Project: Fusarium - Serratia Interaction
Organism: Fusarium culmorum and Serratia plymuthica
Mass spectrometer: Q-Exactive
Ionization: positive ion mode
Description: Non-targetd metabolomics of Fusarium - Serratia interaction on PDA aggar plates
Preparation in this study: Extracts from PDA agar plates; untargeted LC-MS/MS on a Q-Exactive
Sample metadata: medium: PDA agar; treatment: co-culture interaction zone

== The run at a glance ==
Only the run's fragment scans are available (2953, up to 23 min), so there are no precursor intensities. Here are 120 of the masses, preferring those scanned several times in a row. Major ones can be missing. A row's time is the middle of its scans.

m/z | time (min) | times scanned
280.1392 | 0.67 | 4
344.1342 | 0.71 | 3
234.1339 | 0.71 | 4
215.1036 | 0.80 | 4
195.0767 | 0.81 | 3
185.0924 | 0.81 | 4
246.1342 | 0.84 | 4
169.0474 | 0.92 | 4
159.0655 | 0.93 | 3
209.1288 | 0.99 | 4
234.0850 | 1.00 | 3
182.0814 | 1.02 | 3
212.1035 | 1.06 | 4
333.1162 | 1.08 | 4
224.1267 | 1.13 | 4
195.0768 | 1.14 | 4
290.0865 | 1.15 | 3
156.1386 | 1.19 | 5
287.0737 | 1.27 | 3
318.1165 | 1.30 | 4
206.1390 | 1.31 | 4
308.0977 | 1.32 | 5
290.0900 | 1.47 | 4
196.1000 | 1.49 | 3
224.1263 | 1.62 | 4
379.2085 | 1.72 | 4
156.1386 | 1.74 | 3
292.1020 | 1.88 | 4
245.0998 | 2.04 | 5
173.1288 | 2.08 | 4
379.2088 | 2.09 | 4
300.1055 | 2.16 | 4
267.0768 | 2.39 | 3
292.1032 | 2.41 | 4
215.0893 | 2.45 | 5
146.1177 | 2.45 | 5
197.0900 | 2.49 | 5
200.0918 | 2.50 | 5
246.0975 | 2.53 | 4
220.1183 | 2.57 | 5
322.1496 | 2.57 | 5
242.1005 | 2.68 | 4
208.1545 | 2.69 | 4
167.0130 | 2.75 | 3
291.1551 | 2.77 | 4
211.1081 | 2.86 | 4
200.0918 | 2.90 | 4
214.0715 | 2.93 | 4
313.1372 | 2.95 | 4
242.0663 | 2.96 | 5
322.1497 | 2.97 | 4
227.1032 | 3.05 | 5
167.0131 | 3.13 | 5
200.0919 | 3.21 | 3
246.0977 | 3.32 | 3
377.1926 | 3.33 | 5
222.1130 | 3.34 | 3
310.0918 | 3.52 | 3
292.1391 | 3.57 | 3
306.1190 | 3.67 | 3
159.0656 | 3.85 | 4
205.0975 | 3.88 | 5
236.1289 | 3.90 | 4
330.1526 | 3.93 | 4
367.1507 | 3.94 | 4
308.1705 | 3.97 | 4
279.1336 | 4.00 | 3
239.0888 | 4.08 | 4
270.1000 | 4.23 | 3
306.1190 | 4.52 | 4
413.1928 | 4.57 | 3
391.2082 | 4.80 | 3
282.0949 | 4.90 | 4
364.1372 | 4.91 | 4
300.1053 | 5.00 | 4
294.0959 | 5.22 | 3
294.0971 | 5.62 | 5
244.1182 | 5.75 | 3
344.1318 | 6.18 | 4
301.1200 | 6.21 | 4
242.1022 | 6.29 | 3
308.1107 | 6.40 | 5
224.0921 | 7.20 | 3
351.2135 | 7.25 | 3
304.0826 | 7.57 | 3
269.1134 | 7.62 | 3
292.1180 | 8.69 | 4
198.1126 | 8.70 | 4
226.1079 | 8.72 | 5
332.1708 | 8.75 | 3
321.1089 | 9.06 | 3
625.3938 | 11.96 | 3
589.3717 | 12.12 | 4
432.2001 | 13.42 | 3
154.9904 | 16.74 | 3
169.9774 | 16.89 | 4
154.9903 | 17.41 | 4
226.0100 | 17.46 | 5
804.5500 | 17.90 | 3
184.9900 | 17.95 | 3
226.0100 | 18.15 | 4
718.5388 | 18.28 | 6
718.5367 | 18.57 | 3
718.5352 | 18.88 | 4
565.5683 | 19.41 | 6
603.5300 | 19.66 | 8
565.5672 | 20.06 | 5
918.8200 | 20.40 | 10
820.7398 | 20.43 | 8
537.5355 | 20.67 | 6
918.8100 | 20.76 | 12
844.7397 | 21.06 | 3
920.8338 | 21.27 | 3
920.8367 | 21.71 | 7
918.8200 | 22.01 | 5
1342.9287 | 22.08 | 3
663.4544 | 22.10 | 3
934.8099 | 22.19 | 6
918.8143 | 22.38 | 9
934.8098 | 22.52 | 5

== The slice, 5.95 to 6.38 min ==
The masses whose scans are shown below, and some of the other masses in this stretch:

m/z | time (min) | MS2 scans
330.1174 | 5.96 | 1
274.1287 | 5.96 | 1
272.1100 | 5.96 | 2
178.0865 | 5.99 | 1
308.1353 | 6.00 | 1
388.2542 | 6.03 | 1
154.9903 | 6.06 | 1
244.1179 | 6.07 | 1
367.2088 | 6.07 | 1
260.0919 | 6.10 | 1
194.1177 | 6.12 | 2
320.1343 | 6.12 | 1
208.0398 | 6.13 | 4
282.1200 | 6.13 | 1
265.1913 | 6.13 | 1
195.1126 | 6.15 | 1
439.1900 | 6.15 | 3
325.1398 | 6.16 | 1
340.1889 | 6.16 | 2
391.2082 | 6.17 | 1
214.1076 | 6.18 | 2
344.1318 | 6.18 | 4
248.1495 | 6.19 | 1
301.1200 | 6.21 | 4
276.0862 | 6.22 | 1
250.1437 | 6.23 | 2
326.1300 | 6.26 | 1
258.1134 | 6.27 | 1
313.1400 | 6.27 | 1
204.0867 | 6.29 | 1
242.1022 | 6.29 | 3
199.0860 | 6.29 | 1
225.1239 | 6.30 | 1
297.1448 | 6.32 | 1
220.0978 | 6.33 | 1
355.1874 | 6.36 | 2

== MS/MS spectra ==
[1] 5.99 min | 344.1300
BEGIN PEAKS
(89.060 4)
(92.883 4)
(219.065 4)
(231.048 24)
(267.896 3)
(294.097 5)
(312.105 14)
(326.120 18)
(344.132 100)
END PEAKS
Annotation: Tentative composition C13H23NNaO8+.
Peaks: 344.132 = C13H23NNaO8+ precursor; 326.120 = C13H21NNaO7+ loss of H2O; 312.105 = C12H19NNaO7+ loss of CH4O; 231.048 = C7H12NaO7+; 219.065 = C12H11O4+; 89.060 = C4H9O2+

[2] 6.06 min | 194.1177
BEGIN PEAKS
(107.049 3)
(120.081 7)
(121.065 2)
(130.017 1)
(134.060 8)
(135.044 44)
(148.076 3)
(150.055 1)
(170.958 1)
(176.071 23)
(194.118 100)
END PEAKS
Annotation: The ion is C11H16NO2+.
Peaks: 194.118 = C11H16NO2+ precursor; 148.076 = C9H10NO+ loss of C2H6O; 135.044 = C8H7O2+ loss of C3H9N; 134.060 = C8H8NO+ loss of C3H8O; 120.081 = C8H10N+ loss of C3H6O2; 107.049 = C7H7O+ loss of C4H9NO
Possible structures (probability): isoproterenol, CC(C)NCC(O)c1ccc(O)c(O)c1 as [M+H-H2O]+: 14%; 2-phenyl-2-(propan-2-ylamino)acetic acid, CC(C)NC(C(=O)O)c1ccccc1 as [M+H]+: 6%; (4-carboxyphenyl)methyl-trimethylazanium, C[N+](C)(C)Cc1ccc(C(=O)O)cc1 as [M]+: 5%; 2-phenyl-2-(propylamino)acetic acid, CCCNC(C(=O)O)c1ccccc1 as [M+H]+: 4%; not listed: 71%

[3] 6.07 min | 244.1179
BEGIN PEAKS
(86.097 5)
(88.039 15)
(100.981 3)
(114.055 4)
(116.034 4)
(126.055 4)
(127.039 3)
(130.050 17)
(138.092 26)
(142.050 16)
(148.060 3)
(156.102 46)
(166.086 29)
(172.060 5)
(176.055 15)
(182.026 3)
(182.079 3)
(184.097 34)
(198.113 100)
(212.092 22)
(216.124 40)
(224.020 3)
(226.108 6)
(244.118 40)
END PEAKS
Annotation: The ion is C11H18NO5+. Class: Carboxylic acids and derivatives.
Peaks: 244.118 = C11H18NO5+ precursor; 226.108 = C11H16NO4+ loss of H2O; 216.124 = C10H18NO4+ loss of CO; 212.092 = C10H14NO4+ loss of CH4O; 198.113 = C10H16NO3+ loss of CH2O2; 184.097 = C9H14NO3+ loss of C2H4O2; 176.055 = C6H10NO5+ loss of C5H8; 172.060 = C7H10NO4+ loss of C4H8O; 166.086 = C9H12NO2+ loss of C2H6O3; 156.102 = C8H14NO2+ loss of C3H4O3; 142.050 = C6H8NO3+; 138.092 = C8H12NO+; 130.050 = C5H8NO3+; 116.034 = C4H6NO3+; 88.039 = C3H6NO2+; 86.097 = C5H12N+

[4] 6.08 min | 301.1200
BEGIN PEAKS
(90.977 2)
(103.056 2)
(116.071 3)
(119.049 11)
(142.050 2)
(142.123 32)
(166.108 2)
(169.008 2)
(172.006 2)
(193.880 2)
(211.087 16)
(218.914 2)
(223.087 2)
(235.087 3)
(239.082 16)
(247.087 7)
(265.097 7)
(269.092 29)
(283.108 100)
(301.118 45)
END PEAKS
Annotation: Likely formula C16H16N2O4 ([M+H]+, ion C16H17N2O4+).
Peaks: 301.118 = C16H17N2O4+ precursor; 283.108 = C16H15N2O3+ loss of H2O; 269.092 = C15H13N2O3+ loss of CH4O; 265.097 = C16H13N2O2+ loss of 2 H2O; 247.087 = C16H11N2O+ loss of 3 H2O; 239.082 = C14H11N2O2+ loss of C2H6O2; 211.087 = C13H11N2O+ loss of C3H6O3; 119.049 = C8H7O+
Possible structures for C16H16N2O4 [M+H]+ (probability): 3,4,5-trihydroxy-1-(9H-pyrido[3,4-b]indol-1-yl)pentan-1-one, O=C(CC(O)C(O)CO)c1nccc2c1[nH]c1ccccc12: 53%; 3,4,5-trihydroxy-2-(9H-pyrido[3,4-b]indol-1-yl)pentanal, O=CC(c1nccc2c1[nH]c1ccccc12)C(O)C(O)CO: 5%; not listed: 42%

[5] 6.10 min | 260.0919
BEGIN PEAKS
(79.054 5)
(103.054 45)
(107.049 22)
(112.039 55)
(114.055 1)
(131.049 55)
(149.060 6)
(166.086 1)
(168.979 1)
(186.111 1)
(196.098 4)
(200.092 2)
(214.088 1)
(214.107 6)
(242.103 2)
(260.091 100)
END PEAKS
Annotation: The ion is C14H14NO4+.
Peaks: 260.091 = C14H14NO4+ precursor; 149.060 = C9H9O2+; 131.049 = C9H7O+; 112.039 = C5H6NO2+; 107.049 = C7H7O+; 103.054 = C8H7+; 79.054 = C6H7+

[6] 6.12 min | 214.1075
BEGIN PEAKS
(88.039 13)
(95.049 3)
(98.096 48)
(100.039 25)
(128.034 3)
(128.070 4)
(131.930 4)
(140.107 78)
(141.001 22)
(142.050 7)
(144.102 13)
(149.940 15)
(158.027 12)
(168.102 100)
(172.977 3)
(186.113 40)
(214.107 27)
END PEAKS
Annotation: The ion is C10H16NO4+.
Peaks: 214.107 = C10H16NO4+ precursor; 186.113 = C9H16NO3+ loss of CO; 168.102 = C9H14NO2+ loss of CH2O2; 144.102 = C7H14NO2+ loss of C3H2O2; 142.050 = C6H8NO3+ loss of C4H8O; 140.107 = C8H14NO+ loss of C2H2O3; 128.070 = C6H10NO2+ loss of C4H6O2; 100.039 = C4H6NO2+; 98.096 = C6H12N+; 88.039 = C3H6NO2+

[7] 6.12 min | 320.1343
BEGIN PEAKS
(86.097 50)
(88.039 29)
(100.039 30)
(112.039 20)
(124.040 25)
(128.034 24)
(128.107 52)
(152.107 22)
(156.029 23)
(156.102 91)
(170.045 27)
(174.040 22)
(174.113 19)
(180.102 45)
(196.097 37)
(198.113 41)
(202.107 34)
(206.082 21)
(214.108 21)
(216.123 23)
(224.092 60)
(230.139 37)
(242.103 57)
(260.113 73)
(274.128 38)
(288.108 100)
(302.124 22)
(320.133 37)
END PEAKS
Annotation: The ion is C13H22NO8+. Class: Carboxylic acids and derivatives.
Peaks: 320.133 = C13H22NO8+ precursor; 302.124 = C13H20NO7+ loss of H2O; 288.108 = C12H18NO7+ loss of CH4O; 274.128 = C12H20NO6+ loss of CH2O2; 260.113 = C11H18NO6+ loss of C2H4O2; 242.103 = C11H16NO5+ loss of C2H6O3; 230.139 = C11H20NO4+ loss of C2H2O4; 224.092 = C11H14NO4+; 216.123 = C10H18NO4+; 214.108 = C10H16NO4+; 206.082 = C11H12NO3+; 202.107 = C9H16NO4+; 198.113 = C10H16NO3+; 196.097 = C10H14NO3+; 180.102 = C10H14NO2+; 174.113 = C8H16NO3+; 174.040 = C6H8NO5+; 170.045 = C7H8NO4+; 156.102 = C8H14NO2+; 156.029 = C6H6NO4+; 152.107 = C9H14NO+; 128.107 = C7H14NO+; 128.034 = C5H6NO3+; 124.040 = C6H6NO2+; 112.039 = C5H6NO2+; 100.039 = C4H6NO2+; 88.039 = C3H6NO2+; 86.097 = C5H12N+

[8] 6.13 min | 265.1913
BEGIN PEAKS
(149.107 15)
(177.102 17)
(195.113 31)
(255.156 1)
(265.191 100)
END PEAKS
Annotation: The ion is C15H25N2O2+.
Peaks: 265.191 = C15H25N2O2+ precursor; 195.113 = C10H15N2O2+ loss of C5H10; 177.102 = C10H13N2O+ loss of C5H12O; 149.107 = C9H13N2+

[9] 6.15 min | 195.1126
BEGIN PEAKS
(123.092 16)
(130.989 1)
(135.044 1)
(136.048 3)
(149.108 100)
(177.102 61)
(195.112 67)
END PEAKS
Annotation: The ion is C10H15N2O2+.
Peaks: 195.112 = C10H15N2O2+ precursor; 177.102 = C10H13N2O+ loss of H2O; 149.108 = C9H13N2+ loss of CH2O2; 123.092 = C7H11N2+ loss of C3H4O2

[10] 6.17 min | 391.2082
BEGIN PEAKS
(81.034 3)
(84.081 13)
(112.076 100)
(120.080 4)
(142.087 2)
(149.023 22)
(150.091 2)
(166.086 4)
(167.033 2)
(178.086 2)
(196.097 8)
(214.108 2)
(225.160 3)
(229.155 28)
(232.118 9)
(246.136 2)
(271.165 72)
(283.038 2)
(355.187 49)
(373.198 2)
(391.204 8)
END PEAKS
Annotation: Likely formula C17H30N2O8 ([M+H]+, ion C17H31N2O8+). Class: Carboxylic acids and derivatives.
Peaks: 391.204 = C17H31N2O8+ precursor; 355.187 = C17H27N2O6+ loss of 2 H2O; 271.165 = C13H23N2O4+; 232.118 = C10H18NO5+; 229.155 = C11H21N2O3+; 196.097 = C10H14NO3+; 149.023 = C8H5O3+; 112.076 = C6H10NO+; 84.081 = C5H10N+

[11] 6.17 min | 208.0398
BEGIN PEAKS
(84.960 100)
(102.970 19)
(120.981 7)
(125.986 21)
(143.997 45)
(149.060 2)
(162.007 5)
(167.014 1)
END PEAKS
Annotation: Probably not a sample metabolite as such: calcium adduct ion, CaC7H10N3O2+.

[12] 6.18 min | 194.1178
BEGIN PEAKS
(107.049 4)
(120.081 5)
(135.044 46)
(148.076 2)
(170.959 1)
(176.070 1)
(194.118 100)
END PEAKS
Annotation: Tentatively (4-carboxyphenyl)methyl-trimethylazanium, C[N+](C)(C)Cc1ccc(C(=O)O)cc1 or a related isomer (C11H16NO2, [M]+).
Peaks: 194.118 = C11H16NO2+ precursor; 135.044 = C8H7O2+ loss of C3H9N; 120.081 = C8H10N+ loss of C3H6O2; 107.049 = C7H7O+ loss of C4H9NO
Possible structures for C11H16NO2 [M]+ (probability): (4-carboxyphenyl)methyl-trimethylazanium, C[N+](C)(C)Cc1ccc(C(=O)O)cc1: 33%; (3-carboxyphenyl)methyl-trimethylazanium, C[N+](C)(C)Cc1cccc(C(=O)O)c1: 6%; not listed: 61%

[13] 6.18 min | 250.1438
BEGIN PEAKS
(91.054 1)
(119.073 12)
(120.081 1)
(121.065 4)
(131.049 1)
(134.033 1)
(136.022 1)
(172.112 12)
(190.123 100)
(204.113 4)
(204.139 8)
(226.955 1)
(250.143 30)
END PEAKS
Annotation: The ion is C14H20NO3+. Class: Carboxylic acids and derivatives.
Peaks: 250.143 = C14H20NO3+ precursor; 204.139 = C13H18NO+ loss of CH2O2; 190.123 = C12H16NO+ loss of C2H4O2; 172.112 = C12H14N+ loss of C2H6O3; 121.065 = C8H9O+; 119.073 = C8H9N+•

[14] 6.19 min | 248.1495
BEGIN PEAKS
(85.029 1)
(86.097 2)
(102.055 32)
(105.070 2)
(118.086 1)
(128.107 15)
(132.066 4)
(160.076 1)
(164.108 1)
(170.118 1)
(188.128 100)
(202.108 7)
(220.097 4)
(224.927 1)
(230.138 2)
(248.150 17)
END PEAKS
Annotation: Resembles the [M+H]+ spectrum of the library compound (CC(C)CC(NC(C(=O)O)C(C)O)C(=O)O, m/z 234.1336); the precursor differs by +CH2. So [M+H]+ of C11H21NO5. Treat the relationship as a lead only.
Peaks: 248.150 = C11H22NO5+ precursor; 230.138 = C11H20NO4+ loss of H2O; 202.108 = C9H16NO4+ loss of C2H6O; 188.128 = C9H18NO3+ loss of C2H4O2; 170.118 = C9H16NO2+ loss of C2H6O3; 132.066 = C5H10NO3+; 128.107 = C7H14NO+; 102.055 = C4H8NO2+; 86.097 = C5H12N+

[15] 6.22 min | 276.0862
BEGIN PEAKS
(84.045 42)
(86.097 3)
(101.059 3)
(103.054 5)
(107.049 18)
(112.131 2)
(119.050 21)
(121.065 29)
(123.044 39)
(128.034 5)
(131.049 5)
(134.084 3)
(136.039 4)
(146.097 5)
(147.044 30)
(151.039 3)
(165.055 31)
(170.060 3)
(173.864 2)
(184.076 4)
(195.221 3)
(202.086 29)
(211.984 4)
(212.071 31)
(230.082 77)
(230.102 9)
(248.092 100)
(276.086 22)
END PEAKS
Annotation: Tentative composition C14H14NO5+. A better scan would help confirm this.
Peaks: 276.086 = C14H14NO5+ precursor; 248.092 = C13H14NO4+ loss of CO; 230.082 = C13H12NO3+ loss of CH2O2; 212.071 = C13H10NO2+ loss of CH2O2 + H2O; 202.086 = C12H12NO2+ loss of C2H2O3; 184.076 = C12H10NO+ loss of C2H4O4; 165.055 = C9H9O3+; 147.044 = C9H7O2+; 146.097 = C10H12N+; 131.049 = C9H7O+; 128.034 = C5H6NO3+; 123.044 = C7H7O2+; 121.065 = C8H9O+; 119.050 = C8H7O+; 107.049 = C7H7O+; 103.054 = C8H7+; 84.045 = C4H6NO+

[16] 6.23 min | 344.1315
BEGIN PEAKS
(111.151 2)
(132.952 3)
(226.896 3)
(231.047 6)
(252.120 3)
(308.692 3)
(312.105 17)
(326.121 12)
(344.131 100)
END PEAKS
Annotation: Tentative composition C13H23NNaO8+. A better scan would help confirm this.
Peaks: 344.131 = C13H23NNaO8+ precursor; 326.121 = C13H21NNaO7+ loss of H2O; 312.105 = C12H19NNaO7+ loss of CH4O; 252.120 = C11H19NNaO4+ loss of C2H4O4; 231.047 = C7H12NaO7+

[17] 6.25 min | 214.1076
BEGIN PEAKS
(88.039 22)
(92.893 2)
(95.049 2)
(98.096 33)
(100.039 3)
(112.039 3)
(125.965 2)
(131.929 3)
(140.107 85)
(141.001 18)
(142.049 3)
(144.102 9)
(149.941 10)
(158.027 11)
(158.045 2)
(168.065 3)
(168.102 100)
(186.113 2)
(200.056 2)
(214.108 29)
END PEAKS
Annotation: Likely formula C10H15NO4 ([M+H]+, ion C10H16NO4+). Class: Carboxylic acids and derivatives.
Peaks: 214.108 = C10H16NO4+ precursor; 168.102 = C9H14NO2+ loss of CH2O2; 144.102 = C7H14NO2+ loss of C3H2O2; 140.107 = C8H14NO+ loss of C2H2O3; 98.096 = C6H12N+; 88.039 = C3H6NO2+
Possible structures for C10H15NO4 [M+H]+ (probability): 2-(2,4-dioxopyrrolidin-1-yl)-4-methylpentanoic acid, CC(C)CC(C(=O)O)N1CC(=O)CC1=O: 34%; 2-(2,5-dihydroxypyrrol-1-yl)-4-methylpentanoic acid, CC(C)CC(C(=O)O)n1c(O)ccc1O: 6%; not listed: 60%

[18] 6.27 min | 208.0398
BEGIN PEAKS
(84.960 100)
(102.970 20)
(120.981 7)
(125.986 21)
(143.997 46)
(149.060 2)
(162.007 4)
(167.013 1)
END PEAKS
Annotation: Probably not a sample metabolite as such: calcium adduct ion, CaC7H10N3O2+.

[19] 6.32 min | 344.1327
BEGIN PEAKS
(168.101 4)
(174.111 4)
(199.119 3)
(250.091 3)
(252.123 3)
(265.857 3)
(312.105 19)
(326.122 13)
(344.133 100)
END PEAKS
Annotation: Likely formula C13H23NO8 ([M+Na]+, ion C13H23NNaO8+). A better scan would help confirm this.
Peaks: 344.133 = C13H23NNaO8+ precursor; 326.122 = C13H21NNaO7+ loss of H2O; 312.105 = C12H19NNaO7+ loss of CH4O; 252.123 = C13H18NO4+; 250.091 = C7H17NNaO7+ loss of C6H6O; 168.101 = C7H15NNaO2+

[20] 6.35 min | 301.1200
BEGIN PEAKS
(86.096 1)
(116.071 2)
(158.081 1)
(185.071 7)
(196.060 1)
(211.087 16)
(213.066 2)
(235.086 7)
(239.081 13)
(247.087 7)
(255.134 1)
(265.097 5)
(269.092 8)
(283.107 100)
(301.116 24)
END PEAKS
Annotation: Tentatively 3,4,5-trihydroxy-1-(9H-pyrido[3,4-b]indol-1-yl)pentan-1-one, O=C(CC(O)C(O)CO)c1nccc2c1[nH]c1ccccc12 (C16H16N2O4, [M+H]+). Class: Harmala alkaloids.
Peaks: 301.116 = C16H17N2O4+ precursor; 283.107 = C16H15N2O3+ loss of H2O; 269.092 = C15H13N2O3+ loss of CH4O; 265.097 = C16H13N2O2+ loss of 2 H2O; 247.087 = C16H11N2O+ loss of 3 H2O; 239.081 = C14H11N2O2+ loss of C2H6O2; 235.086 = C15H11N2O+; 211.087 = C13H11N2O+ loss of C3H6O3; 185.071 = C11H9N2O+
Possible structures for C16H16N2O4 [M+H]+ (probability): 3,4,5-trihydroxy-1-(9H-pyrido[3,4-b]indol-1-yl)pentan-1-one, O=C(CC(O)C(O)CO)c1nccc2c1[nH]c1ccccc12: 63%; 3,4,5-trihydroxy-2-(9H-pyrido[3,4-b]indol-1-yl)pentanal, O=CC(c1nccc2c1[nH]c1ccccc12)C(O)C(O)CO: 3%; not listed: 34%

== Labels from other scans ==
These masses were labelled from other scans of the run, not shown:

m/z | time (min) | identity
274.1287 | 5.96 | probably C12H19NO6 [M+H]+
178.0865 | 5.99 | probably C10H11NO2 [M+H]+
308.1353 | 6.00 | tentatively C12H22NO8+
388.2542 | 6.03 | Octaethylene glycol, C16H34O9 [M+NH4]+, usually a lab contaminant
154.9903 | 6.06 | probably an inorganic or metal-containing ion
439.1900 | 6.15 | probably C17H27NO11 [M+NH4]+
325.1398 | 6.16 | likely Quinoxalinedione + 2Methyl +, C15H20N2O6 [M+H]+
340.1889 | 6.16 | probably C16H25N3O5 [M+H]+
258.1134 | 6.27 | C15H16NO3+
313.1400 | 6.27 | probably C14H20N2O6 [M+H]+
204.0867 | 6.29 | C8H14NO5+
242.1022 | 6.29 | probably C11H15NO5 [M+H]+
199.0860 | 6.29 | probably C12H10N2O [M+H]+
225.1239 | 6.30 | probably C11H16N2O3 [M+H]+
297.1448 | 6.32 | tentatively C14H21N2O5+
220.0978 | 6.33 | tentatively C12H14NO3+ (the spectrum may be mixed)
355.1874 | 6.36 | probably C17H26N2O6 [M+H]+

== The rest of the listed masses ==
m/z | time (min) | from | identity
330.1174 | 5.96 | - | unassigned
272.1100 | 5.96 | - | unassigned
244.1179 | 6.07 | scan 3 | C11H18NO5+
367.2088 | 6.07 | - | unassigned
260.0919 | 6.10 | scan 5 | C14H14NO4+
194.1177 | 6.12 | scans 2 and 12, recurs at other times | tentatively (4-carboxyphenyl)methyl-trimethylazanium or an isomer, C11H16NO2 [M]+, usually a lab contaminant (perhaps background, or a peak's tail)
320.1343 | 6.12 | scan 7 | C13H22NO8+
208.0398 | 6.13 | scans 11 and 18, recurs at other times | probably a calcium adduct ion (perhaps background, or a peak's tail)
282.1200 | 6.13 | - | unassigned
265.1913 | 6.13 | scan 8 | C15H25N2O2+
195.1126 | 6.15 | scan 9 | C10H15N2O2+
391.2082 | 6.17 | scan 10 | probably C17H30N2O8 [M+H]+
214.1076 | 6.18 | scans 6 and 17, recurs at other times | probably C10H15NO4 [M+H]+ (perhaps background, or a peak's tail)
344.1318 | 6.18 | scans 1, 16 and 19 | probably C13H23NO8 [M+Na]+
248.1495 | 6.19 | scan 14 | probably C11H21NO5 [M+H]+
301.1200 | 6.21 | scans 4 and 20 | tentatively 3,4,5-trihydroxy-1-(9H-pyrido[3,4-b]indol-1-yl)pentan-1-one, C16H16N2O4 [M+H]+
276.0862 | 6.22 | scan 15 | tentatively C14H14NO5+
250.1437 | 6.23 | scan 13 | C14H20NO3+
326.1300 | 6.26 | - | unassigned